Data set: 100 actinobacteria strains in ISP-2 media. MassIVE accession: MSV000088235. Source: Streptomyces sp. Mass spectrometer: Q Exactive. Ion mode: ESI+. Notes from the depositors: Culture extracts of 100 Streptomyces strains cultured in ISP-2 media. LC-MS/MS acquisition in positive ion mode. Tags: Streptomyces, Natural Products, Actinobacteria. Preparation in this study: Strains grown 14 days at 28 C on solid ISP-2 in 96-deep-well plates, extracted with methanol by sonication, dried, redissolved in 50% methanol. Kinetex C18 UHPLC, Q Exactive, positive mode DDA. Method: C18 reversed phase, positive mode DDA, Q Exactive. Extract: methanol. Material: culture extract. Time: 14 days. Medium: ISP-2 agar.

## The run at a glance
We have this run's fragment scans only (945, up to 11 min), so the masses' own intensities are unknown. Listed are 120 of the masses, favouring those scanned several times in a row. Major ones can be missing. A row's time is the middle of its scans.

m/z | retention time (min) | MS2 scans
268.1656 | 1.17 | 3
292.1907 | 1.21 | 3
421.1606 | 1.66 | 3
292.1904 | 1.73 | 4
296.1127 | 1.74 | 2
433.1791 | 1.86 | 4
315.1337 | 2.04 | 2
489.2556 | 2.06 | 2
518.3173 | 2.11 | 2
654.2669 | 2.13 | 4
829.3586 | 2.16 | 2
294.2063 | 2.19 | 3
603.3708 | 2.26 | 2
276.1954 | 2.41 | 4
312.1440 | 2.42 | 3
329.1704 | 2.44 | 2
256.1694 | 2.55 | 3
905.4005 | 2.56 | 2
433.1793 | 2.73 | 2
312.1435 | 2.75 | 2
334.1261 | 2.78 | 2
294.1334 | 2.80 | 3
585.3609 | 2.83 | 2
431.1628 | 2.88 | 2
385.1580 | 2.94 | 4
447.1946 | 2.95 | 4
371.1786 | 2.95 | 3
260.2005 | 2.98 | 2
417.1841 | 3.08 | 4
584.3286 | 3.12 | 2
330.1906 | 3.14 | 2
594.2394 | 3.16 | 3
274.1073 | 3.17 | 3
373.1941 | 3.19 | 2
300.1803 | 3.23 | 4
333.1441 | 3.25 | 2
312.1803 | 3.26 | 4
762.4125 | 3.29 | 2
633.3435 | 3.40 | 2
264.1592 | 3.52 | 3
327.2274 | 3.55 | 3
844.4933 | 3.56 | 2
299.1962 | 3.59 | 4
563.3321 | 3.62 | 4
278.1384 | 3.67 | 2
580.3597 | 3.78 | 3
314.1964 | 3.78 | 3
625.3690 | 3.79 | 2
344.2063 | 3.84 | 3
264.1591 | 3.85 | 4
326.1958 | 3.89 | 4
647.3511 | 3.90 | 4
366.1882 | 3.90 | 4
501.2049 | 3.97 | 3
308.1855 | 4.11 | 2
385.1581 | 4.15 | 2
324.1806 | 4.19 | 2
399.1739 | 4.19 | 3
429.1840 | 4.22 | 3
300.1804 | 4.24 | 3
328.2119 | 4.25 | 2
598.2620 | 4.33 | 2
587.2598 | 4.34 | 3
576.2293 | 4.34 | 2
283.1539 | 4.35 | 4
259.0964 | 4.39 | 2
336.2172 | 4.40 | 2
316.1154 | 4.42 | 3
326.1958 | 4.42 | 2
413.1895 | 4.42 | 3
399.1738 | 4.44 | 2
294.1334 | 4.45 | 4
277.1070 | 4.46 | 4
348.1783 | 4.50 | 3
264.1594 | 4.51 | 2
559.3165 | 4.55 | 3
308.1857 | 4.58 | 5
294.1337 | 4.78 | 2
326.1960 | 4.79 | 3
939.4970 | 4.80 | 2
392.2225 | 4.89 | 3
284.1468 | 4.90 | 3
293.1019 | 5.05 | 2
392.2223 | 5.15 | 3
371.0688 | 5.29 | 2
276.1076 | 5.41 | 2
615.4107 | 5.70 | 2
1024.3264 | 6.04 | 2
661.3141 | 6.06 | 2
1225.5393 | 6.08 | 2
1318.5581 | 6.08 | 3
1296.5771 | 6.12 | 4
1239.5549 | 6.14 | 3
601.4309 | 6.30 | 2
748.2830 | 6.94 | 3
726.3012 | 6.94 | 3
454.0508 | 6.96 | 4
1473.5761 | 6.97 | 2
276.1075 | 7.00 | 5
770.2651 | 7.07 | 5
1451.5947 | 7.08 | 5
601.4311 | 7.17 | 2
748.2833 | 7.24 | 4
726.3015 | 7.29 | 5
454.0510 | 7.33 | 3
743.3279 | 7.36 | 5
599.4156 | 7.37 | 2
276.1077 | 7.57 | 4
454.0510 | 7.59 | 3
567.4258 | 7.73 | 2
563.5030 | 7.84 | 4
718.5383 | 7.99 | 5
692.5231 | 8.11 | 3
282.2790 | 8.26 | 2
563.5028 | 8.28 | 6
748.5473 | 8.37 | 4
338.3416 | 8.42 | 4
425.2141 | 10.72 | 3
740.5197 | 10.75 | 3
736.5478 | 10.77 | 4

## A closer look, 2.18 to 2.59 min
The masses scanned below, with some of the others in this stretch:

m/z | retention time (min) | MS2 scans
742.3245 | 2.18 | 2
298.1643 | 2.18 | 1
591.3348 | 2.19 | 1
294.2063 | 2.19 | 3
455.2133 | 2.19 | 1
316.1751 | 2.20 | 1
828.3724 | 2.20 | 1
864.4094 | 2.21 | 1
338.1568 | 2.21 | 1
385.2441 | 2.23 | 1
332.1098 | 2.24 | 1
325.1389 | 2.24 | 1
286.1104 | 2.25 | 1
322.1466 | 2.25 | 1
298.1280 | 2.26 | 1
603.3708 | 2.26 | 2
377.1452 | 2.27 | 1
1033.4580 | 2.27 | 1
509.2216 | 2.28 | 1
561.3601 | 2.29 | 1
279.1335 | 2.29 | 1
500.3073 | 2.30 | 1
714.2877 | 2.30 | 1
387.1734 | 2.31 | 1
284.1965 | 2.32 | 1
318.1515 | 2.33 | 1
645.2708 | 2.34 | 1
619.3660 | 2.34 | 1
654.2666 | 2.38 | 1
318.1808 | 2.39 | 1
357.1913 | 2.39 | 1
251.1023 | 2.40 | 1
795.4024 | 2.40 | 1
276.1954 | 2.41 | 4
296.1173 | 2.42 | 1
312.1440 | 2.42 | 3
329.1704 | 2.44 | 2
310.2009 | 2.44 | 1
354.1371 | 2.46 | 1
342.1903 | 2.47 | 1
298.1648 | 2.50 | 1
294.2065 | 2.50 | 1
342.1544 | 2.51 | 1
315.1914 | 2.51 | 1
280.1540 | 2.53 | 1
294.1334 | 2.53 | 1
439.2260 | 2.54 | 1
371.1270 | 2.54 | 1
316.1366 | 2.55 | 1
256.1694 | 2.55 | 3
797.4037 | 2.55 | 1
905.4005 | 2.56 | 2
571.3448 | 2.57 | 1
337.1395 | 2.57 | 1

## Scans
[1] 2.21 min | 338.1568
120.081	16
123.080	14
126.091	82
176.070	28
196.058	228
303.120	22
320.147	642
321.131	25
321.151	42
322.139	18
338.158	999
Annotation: Best ion formula, uncertain: C15H25NNaO6+. (p = 0.58).
Annotated peaks: 126.091 C7H12NO+; 176.070 C10H10NO2+; 196.058 C7H11NNaO4+; 320.147 C15H23NNaO5+ loss of H2O; 338.158 C15H25NNaO6+ precursor

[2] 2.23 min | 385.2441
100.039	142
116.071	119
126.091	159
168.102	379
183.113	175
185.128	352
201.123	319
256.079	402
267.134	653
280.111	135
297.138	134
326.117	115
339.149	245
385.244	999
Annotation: Best ion formula, uncertain: C18H33N4O5+. (p = 0.60).
Annotated peaks: 100.039 C4H6NO2+; 116.071 C5H10NO2+; 126.091 C7H12NO+; 168.102 C9H14NO2+; 183.113 C9H15N2O2+; 185.128 C9H17N2O2+; 201.123 C9H17N2O3+; 267.134 C13H19N2O4+; 385.244 C18H33N4O5+ precursor

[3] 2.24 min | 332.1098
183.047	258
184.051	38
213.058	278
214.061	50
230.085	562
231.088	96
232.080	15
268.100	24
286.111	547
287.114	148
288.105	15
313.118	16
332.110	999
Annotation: Best ion formula, uncertain: C15H19NNaO6+. Another ion of the same compound would help confirm this. Much of the strong signal is not assigned to this ion.

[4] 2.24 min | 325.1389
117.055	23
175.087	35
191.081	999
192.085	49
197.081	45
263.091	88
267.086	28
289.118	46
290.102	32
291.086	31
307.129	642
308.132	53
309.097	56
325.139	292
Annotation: [M+H]+ of C15H20N2O6; best candidate, uncertain: Quinoxalinedione + 2Methyl +, Cc1cc2[nH]c(=O)c(=O)n(CC(O)C(O)C(O)CO)c2cc1C. (p = 0.55). Likely class: Diazanaphthalenes.
Structure candidates for C15H20N2O6 [M+H]+, most likely first: Quinoxalinedione + 2Methyl +, Cc1cc2[nH]c(=O)c(=O)n(CC(O)C(O)C(O)CO)c2cc1C: 55%; CC1NC(=O)c2ccccc2N(CC(O)C(O)C(O)CO)C1=O: 4%; Cc1cc2[nH]c(=O)c(=O)[nH]c2c(CC(O)C(O)C(O)CO)c1C: 4%; something else: 37%
Annotated peaks: 191.081 C10H11N2O2+; 197.081 C10H13O4+; 263.091 C14H15O5+ loss of CH6N2O; 289.118 C15H17N2O4+ loss of 2 H2O; 307.129 C15H19N2O5+ loss of H2O; 325.139 C15H21N2O6+ precursor

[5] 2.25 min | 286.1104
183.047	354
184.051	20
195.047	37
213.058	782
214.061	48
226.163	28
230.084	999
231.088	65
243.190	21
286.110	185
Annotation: Likely formula C13H19NO4S ([M+H]+, ion C13H20NO4S+). (p = 0.75).
Annotated peaks: 183.047 C9H11O2S+; 213.058 C10H13O3S+ loss of C3H7NO; 230.084 C10H16NO3S+ loss of C3H4O; 286.110 C13H20NO4S+ precursor

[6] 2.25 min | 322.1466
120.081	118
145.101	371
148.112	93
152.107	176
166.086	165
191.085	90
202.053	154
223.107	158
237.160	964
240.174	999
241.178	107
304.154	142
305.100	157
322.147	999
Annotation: Best ion formula, uncertain: C17H24NO3S+. (p = 0.58).
Annotated peaks: 120.081 C8H10N+; 145.101 C11H13+; 148.112 C10H14N+; 152.107 C9H14NO+; 166.086 C9H12NO2+; 191.085 C15H11+; 202.053 C8H12NO3S+; 240.174 C17H22N+ loss of H2O3S; 322.147 C17H24NO3S+ precursor

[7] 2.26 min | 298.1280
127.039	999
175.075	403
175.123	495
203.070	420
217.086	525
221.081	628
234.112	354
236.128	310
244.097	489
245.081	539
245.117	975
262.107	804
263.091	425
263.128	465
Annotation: Best ion formula, uncertain: C14H20NO6+. (p = 0.88).
Annotated peaks: 127.039 C6H7O3+; 175.075 C11H11O2+; 203.070 C12H11O3+; 217.086 C13H13O3+; 221.081 C12H13O4+ loss of C2H7NO2; 234.112 C13H16NO3+ loss of CH2O2 + H2O; 236.128 C13H18NO3+ loss of CH2O3; 244.097 C14H14NO3+ loss of 3 H2O; 245.081 C14H13O4+ loss of 2 H2O + NH3; 262.107 C14H16NO4+ loss of 2 H2O; 263.091 C14H15O5+ loss of H2O + NH3

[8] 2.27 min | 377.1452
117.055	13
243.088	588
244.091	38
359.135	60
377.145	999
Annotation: Likely Riboflavin, Cc1cc2nc3c(=O)[nH]c(=O)nc-3n(CC(O)C(O)C(O)CO)c2cc1C (C17H20N4O6, [M+H]+). (p = 0.90). Likely class: Pteridines and derivatives.
Structure candidates for C17H20N4O6 [M+H]+, most likely first: Riboflavin, Cc1cc2nc3c(=O)[nH]c(=O)nc-3n(CC(O)C(O)C(O)CO)c2cc1C: 90%; something else: 10%
Annotated peaks: 359.135 C17H19N4O5+ loss of H2O; 377.145 C17H21N4O6+ precursor

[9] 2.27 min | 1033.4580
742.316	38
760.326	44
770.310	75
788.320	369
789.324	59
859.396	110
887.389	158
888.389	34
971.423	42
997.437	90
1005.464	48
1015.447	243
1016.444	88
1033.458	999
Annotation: Mass differences fit H2O to 1015.447, CO to 1005.464, 2 H2O to 997.437.

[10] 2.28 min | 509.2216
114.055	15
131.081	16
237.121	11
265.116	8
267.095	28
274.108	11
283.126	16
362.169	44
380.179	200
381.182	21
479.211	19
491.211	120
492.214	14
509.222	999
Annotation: Likely formula C21H34N4O9 ([M+Na]+, ion C21H34N4NaO9+). (p = 0.98). Likely class: Polypeptides.
Annotated peaks: 114.055 C5H8NO2+; 131.081 C5H11N2O2+; 237.121 C10H18N2NaO3+; 265.116 C11H18N2NaO4+; 267.095 C10H16N2NaO5+; 274.108 C15H16NO4+; 362.169 C16H25N3NaO5+; 380.179 C16H27N3NaO6+; 479.211 C20H32N4NaO8+ loss of CH2O; 491.211 C21H32N4NaO8+ loss of H2O; 509.222 C21H34N4NaO9+ precursor

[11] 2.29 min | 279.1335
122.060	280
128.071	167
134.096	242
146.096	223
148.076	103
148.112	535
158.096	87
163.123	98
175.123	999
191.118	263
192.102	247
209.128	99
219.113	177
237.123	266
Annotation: Likely formula C14H18N2O4 ([M+H]+, ion C14H19N2O4+). (p = 0.82).
Annotated peaks: 122.060 C7H8NO+; 128.071 C6H10NO2+; 134.096 C9H12N+; 146.096 C10H12N+; 148.076 C9H10NO+; 148.112 C10H14N+; 158.096 C11H12N+; 163.123 C10H15N2+; 175.123 C11H15N2+; 191.118 C11H15N2O+ loss of C3H4O3; 192.102 C11H14NO2+ loss of C3H5NO2; 209.128 C11H17N2O2+ loss of C3H2O2; 219.113 C12H15N2O2+ loss of C2H4O2; 237.123 C12H17N2O3+ loss of C2H2O

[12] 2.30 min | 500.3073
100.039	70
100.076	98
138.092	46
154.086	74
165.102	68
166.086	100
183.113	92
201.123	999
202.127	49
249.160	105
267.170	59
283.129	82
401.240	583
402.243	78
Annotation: Likely formula C23H41N5O7 ([M+H]+, ion C23H42N5O7+). (p = 0.84). Likely class: Macrolactams.
Annotated peaks: 100.039 C4H6NO2+; 100.076 C5H10NO+; 138.092 C8H12NO+; 154.086 C8H12NO2+; 165.102 C9H13N2O+; 166.086 C9H12NO2+; 183.113 C9H15N2O2+; 201.123 C9H17N2O3+; 249.160 C14H21N2O2+; 267.170 C14H23N2O3+; 283.129 C13H19N2O5+; 401.240 C18H33N4O6+ loss of C5H9NO

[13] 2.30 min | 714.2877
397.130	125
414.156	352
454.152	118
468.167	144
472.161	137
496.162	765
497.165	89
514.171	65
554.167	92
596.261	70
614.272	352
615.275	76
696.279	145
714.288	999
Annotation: Mass differences fit H2O to 696.279. Candidate ion formulas, none certain: C35H44N3O13+, score 0.18; C38H45NNaO11+, score 0.18.

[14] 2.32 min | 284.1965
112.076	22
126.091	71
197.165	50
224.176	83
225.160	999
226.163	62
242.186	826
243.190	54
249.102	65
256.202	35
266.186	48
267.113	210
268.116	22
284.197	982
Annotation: Likely formula C14H25N3O3 ([M+H]+, ion C14H26N3O3+). (p = 0.72).
Structure candidates for C14H25N3O3 [M+H]+, most likely first: CC(=O)NCCCCC1NC(=O)C(CC(C)C)NC1=O (in silico): 13%; something else: 87%
Annotated peaks: 126.091 C7H12NO+; 197.165 C11H21N2O+ loss of C3H5NO2; 224.176 C12H22N3O+ loss of C2H4O2; 225.160 C12H21N2O2+ loss of C2H5NO; 242.186 C12H24N3O2+ loss of C2H2O; 266.186 C14H24N3O2+ loss of H2O; 284.197 C14H26N3O3+ precursor

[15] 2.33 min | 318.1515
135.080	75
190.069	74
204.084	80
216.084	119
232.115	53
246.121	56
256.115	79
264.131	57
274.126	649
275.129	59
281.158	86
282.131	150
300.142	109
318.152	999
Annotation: Mass differences fit H2O to 300.142, 2 H2O to 282.131. Candidate ion formulas, none certain: C18H24NO2S+, score 0.77. The first would be C18H23NO2S as [M+H]+. Assuming C18H24NO2S+: fragments: 300.142 C18H22NOS+, 282.131 C18H20NS+, 274.126 C16H20NOS+, 256.115 C16H18NS+, 232.115 C14H18NS+, 216.084 C13H14NS+, 204.084 C12H14NS+, 190.069 C11H12NS+, 135.080 C9H11O+.

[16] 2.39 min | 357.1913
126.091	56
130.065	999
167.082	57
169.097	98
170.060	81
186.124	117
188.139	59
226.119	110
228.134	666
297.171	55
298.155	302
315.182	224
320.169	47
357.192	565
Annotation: Likely formula C19H24N4O3 ([M+H]+, ion C19H25N4O3+). (p = 0.93).
Structure candidates for C19H24N4O3 [M+H]+, most likely first: CC(=O)NCCCCC1NC(=O)C(Cc2c[nH]c3ccccc23)NC1=O (in silico): 16%; something else: 84%
Annotated peaks: 126.091 C7H12NO+; 130.065 C9H8N+; 167.082 C8H11N2O2+; 169.097 C8H13N2O2+; 170.060 C11H8NO+; 186.124 C8H16N3O2+; 188.139 C8H18N3O2+; 226.119 C10H16N3O3+; 228.134 C10H18N3O3+; 297.171 C17H21N4O+ loss of C2H4O2; 298.155 C17H20N3O2+ loss of C2H5NO; 315.182 C17H23N4O2+ loss of C2H2O; 357.192 C19H25N4O3+ precursor

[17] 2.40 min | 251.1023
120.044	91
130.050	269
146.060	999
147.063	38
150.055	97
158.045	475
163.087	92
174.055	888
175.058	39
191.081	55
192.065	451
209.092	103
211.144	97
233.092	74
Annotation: C12H14N2O4, [M+H]+: CC(=O)NC(CC(=O)c1ccccc1N)C(=O)O or an isomer (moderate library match).
Annotated peaks: 120.044 C7H6NO+; 130.050 C5H8NO3+; 146.060 C9H8NO+; 150.055 C8H8NO2+; 158.045 C6H8NO4+ loss of C6H7N; 163.087 C9H11N2O+ loss of C3H4O3; 174.055 C10H8NO2+ loss of C2H7NO2; 191.081 C10H11N2O2+ loss of C2H4O2; 192.065 C10H10NO3+ loss of C2H5NO; 209.092 C10H13N2O3+ loss of C2H2O; 233.092 C12H13N2O3+ loss of H2O

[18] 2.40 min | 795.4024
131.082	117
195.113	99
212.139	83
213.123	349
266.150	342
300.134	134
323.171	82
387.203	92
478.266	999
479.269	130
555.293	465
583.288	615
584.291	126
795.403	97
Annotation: Low-mass fragments fit 131.082 C5H11N2O2+.

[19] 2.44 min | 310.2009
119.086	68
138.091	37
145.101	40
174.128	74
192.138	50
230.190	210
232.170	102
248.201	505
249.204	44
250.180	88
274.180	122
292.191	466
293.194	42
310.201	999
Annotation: Ion formula C17H28NO4+; adduct and structure open. (p = 0.99).
Annotated peaks: 119.086 C9H11+; 138.091 C8H12NO+; 145.101 C11H13+; 174.128 C12H16N+; 192.138 C12H18NO+; 230.190 C16H24N+ loss of CH4O4; 232.170 C15H22NO+ loss of C2H6O3; 248.201 C16H26NO+ loss of CH2O3; 250.180 C15H24NO2+ loss of C2H4O2; 274.180 C17H24NO2+ loss of 2 H2O; 292.191 C17H26NO3+ loss of H2O; 310.201 C17H28NO4+ precursor

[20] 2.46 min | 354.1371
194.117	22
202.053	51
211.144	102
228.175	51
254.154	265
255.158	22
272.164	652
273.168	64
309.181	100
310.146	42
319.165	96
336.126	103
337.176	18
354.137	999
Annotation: Best ion formula, uncertain: C17H24NO5S+. (p = 0.58).
Structure candidates for C17H23NO5S [M+H]+, most likely first: 6-(2,3,3-trimethyl-5-sulfoindol-1-ium-1-yl)hexanoic acid, CC1=[N+](CCCCCC(=O)O)c2ccc(S(=O)(=O)[O-])cc2C1(C)C: 38%; 6-(3H-indol-5-yl)-4,4,5-trimethyl-3-sulfohexanoic acid, CC(Cc1ccc2c(c1)CC=N2)C(C)(C)C(CC(=O)O)S(=O)(=O)O: 10%; something else: 52%
Annotated peaks: 202.053 C8H12NO3S+; 228.175 C16H22N+; 254.154 C17H20NO+; 272.164 C17H22NO2+ loss of H2O3S; 310.146 C16H24NO3S+ loss of CO2; 336.126 C17H22NO4S+ loss of H2O; 354.137 C17H24NO5S+ precursor

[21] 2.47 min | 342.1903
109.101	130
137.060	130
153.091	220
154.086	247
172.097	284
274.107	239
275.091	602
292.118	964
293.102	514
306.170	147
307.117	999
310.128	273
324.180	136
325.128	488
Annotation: Mass differences fit H2O to 324.180, 2 H2O to 306.170. Low-mass fragments fit 109.101 C8H13+.

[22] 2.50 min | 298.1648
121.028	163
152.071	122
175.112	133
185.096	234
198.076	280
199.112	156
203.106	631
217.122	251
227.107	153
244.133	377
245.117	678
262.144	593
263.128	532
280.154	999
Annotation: Ion formula C15H24NO5+; adduct and structure open. (p = 1.00).
Annotated peaks: 121.028 C7H5O2+; 152.071 C8H10NO2+; 175.112 C12H15O+; 185.096 C13H13O+; 198.076 C9H12NO4+; 199.112 C14H15O+; 203.106 C13H15O2+; 217.122 C14H17O2+; 227.107 C15H15O2+; 244.133 C15H18NO2+ loss of 3 H2O; 245.117 C15H17O3+ loss of 2 H2O + NH3; 262.144 C15H20NO3+ loss of 2 H2O; 263.128 C15H19O4+ loss of H2O + NH3; 280.154 C15H22NO4+ loss of H2O

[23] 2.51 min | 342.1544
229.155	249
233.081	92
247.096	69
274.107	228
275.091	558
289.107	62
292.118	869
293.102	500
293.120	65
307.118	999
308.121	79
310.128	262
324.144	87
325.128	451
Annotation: Ion formula C16H24NO7+; adduct and structure open. (p = 0.99).
Annotated peaks: 233.081 C13H13O4+; 247.096 C14H15O4+; 274.107 C15H16NO4+; 275.091 C15H15O5+; 289.107 C16H17O5+ loss of 2 H2O + NH3; 292.118 C15H18NO5+; 293.102 C15H17O6+; 307.118 C16H19O6+ loss of H2O + NH3; 310.128 C15H20NO6+ loss of CH4O; 324.144 C16H22NO6+ loss of H2O; 325.128 C16H21O7+ loss of NH3

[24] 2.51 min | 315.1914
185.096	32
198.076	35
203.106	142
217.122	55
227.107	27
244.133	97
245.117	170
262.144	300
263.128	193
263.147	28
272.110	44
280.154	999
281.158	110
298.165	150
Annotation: Ion formula C15H27N2O5+; adduct and structure open. (p = 0.95).
Annotated peaks: 203.106 C13H15O2+; 217.122 C14H17O2+; 244.133 C15H18NO2+; 262.144 C15H20NO3+ loss of 2 H2O + NH3; 280.154 C15H22NO4+ loss of H2O + NH3; 298.165 C15H24NO5+ loss of NH3

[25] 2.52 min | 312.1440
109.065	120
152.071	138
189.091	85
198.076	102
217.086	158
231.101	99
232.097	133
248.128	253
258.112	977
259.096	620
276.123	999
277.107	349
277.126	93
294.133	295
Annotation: Ion formula C15H22NO6+; adduct and structure open. (p = 1.00).
Annotated peaks: 109.065 C7H9O+; 152.071 C8H10NO2+; 189.091 C12H13O2+; 198.076 C9H12NO4+; 217.086 C13H13O3+; 231.101 C14H15O3+; 232.097 C13H14NO3+; 248.128 C14H18NO3+ loss of CH2O2 + H2O; 258.112 C15H16NO3+ loss of 3 H2O; 259.096 C15H15O4+ loss of 2 H2O + NH3; 276.123 C15H18NO4+ loss of 2 H2O; 277.107 C15H17O5+ loss of H2O + NH3; 294.133 C15H20NO5+ loss of H2O

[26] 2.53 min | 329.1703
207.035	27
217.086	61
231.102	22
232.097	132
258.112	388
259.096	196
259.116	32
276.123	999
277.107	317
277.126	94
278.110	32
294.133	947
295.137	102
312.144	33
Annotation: Likely formula C15H21NO6 ([M+NH4]+, ion C15H25N2O6+). (p = 0.97).
Annotated peaks: 217.086 C13H13O3+; 232.097 C13H14NO3+; 258.112 C15H16NO3+; 276.123 C15H18NO4+ loss of 2 H2O + NH3; 294.133 C15H20NO5+ loss of H2O + NH3

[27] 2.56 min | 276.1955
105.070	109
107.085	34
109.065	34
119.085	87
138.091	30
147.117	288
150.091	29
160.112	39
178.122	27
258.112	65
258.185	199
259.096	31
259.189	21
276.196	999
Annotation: Ion formula C17H26NO2+; adduct and structure open. (p = 1.00).
Annotated peaks: 105.070 C8H9+; 107.085 C8H11+; 109.065 C7H9O+; 119.085 C9H11+; 138.091 C8H12NO+; 147.117 C11H15+; 150.091 C9H12NO+; 160.112 C11H14N+; 178.122 C11H16NO+ loss of C6H10O; 258.185 C17H24NO+ loss of H2O; 276.196 C17H26NO2+ precursor

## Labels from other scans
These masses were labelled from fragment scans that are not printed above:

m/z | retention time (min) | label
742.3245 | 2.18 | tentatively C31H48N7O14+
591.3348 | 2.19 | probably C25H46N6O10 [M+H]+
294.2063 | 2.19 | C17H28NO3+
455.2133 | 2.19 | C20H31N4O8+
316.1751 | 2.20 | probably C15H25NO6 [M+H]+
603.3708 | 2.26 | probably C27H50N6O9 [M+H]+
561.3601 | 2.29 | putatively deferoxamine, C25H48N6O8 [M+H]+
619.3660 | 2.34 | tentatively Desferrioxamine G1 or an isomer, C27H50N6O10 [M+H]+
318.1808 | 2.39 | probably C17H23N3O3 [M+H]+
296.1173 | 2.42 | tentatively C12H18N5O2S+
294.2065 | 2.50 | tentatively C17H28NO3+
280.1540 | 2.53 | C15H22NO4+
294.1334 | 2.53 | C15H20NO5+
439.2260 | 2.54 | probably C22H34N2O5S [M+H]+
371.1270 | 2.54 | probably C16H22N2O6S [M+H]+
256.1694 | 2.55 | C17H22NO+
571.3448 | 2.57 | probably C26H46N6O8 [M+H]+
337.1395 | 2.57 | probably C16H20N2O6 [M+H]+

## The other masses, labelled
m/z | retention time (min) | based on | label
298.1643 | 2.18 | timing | probably [M+H-H2O]+ of the molecule that gives 316.1751 (C15H25NO6)
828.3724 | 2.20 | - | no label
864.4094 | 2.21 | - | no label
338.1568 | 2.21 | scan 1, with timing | probably [M+Na]+ of the molecule that gives 316.1751 (C15H25NO6)
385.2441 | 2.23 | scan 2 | tentatively C18H33N4O5+
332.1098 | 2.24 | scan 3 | tentatively C15H19NNaO6+ (the spectrum may be mixed)
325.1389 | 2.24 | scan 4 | tentatively Quinoxalinedione + 2Methyl +, C15H20N2O6 [M+H]+
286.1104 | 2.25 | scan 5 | probably C13H19NO4S [M+H]+
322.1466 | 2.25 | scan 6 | tentatively C17H24NO3S+
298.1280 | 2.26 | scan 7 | tentatively C14H20NO6+
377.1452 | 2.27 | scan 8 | likely Riboflavin, C17H20N4O6 [M+H]+
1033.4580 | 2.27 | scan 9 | no label
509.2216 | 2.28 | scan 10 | probably C21H34N4O9 [M+Na]+
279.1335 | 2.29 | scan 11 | probably C14H18N2O4 [M+H]+
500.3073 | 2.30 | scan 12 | probably C23H41N5O7 [M+H]+
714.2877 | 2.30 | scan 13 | no label
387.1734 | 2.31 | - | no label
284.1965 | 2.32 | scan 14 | probably C14H25N3O3 [M+H]+
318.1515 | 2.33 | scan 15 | no label
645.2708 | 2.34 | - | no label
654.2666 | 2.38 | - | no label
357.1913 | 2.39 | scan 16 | probably C19H24N4O3 [M+H]+
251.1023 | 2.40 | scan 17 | tentatively CC(=O)NC(CC(=O)c1ccccc1N)C(=O)O or an isomer, C12H14N2O4 [M+H]+
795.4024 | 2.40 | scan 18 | no label
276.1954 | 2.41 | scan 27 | C17H26NO2+
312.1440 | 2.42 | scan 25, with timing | probably [M+H]+ of the molecule that gives 329.1704 (C15H21NO6)
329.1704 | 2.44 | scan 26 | probably C15H21NO6 [M+NH4]+
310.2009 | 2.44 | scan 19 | C17H28NO4+
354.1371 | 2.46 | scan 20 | tentatively C17H24NO5S+
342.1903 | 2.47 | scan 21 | no label
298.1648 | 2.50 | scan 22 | C15H24NO5+
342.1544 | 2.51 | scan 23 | C16H24NO7+
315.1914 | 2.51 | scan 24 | C15H27N2O5+
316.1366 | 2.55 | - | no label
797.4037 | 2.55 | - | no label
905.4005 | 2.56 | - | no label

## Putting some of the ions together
- At 2.20 min, 3 masses probably come from one molecule, C15H25NO6: 316.1751 [M+H]+, 338.1568 [M+Na]+ and 298.1643 [M+H-H2O]+.
- At 2.44 min, 2 masses probably come from one molecule, C15H21NO6: 329.1704 [M+NH4]+ and 312.1440 [M+H]+.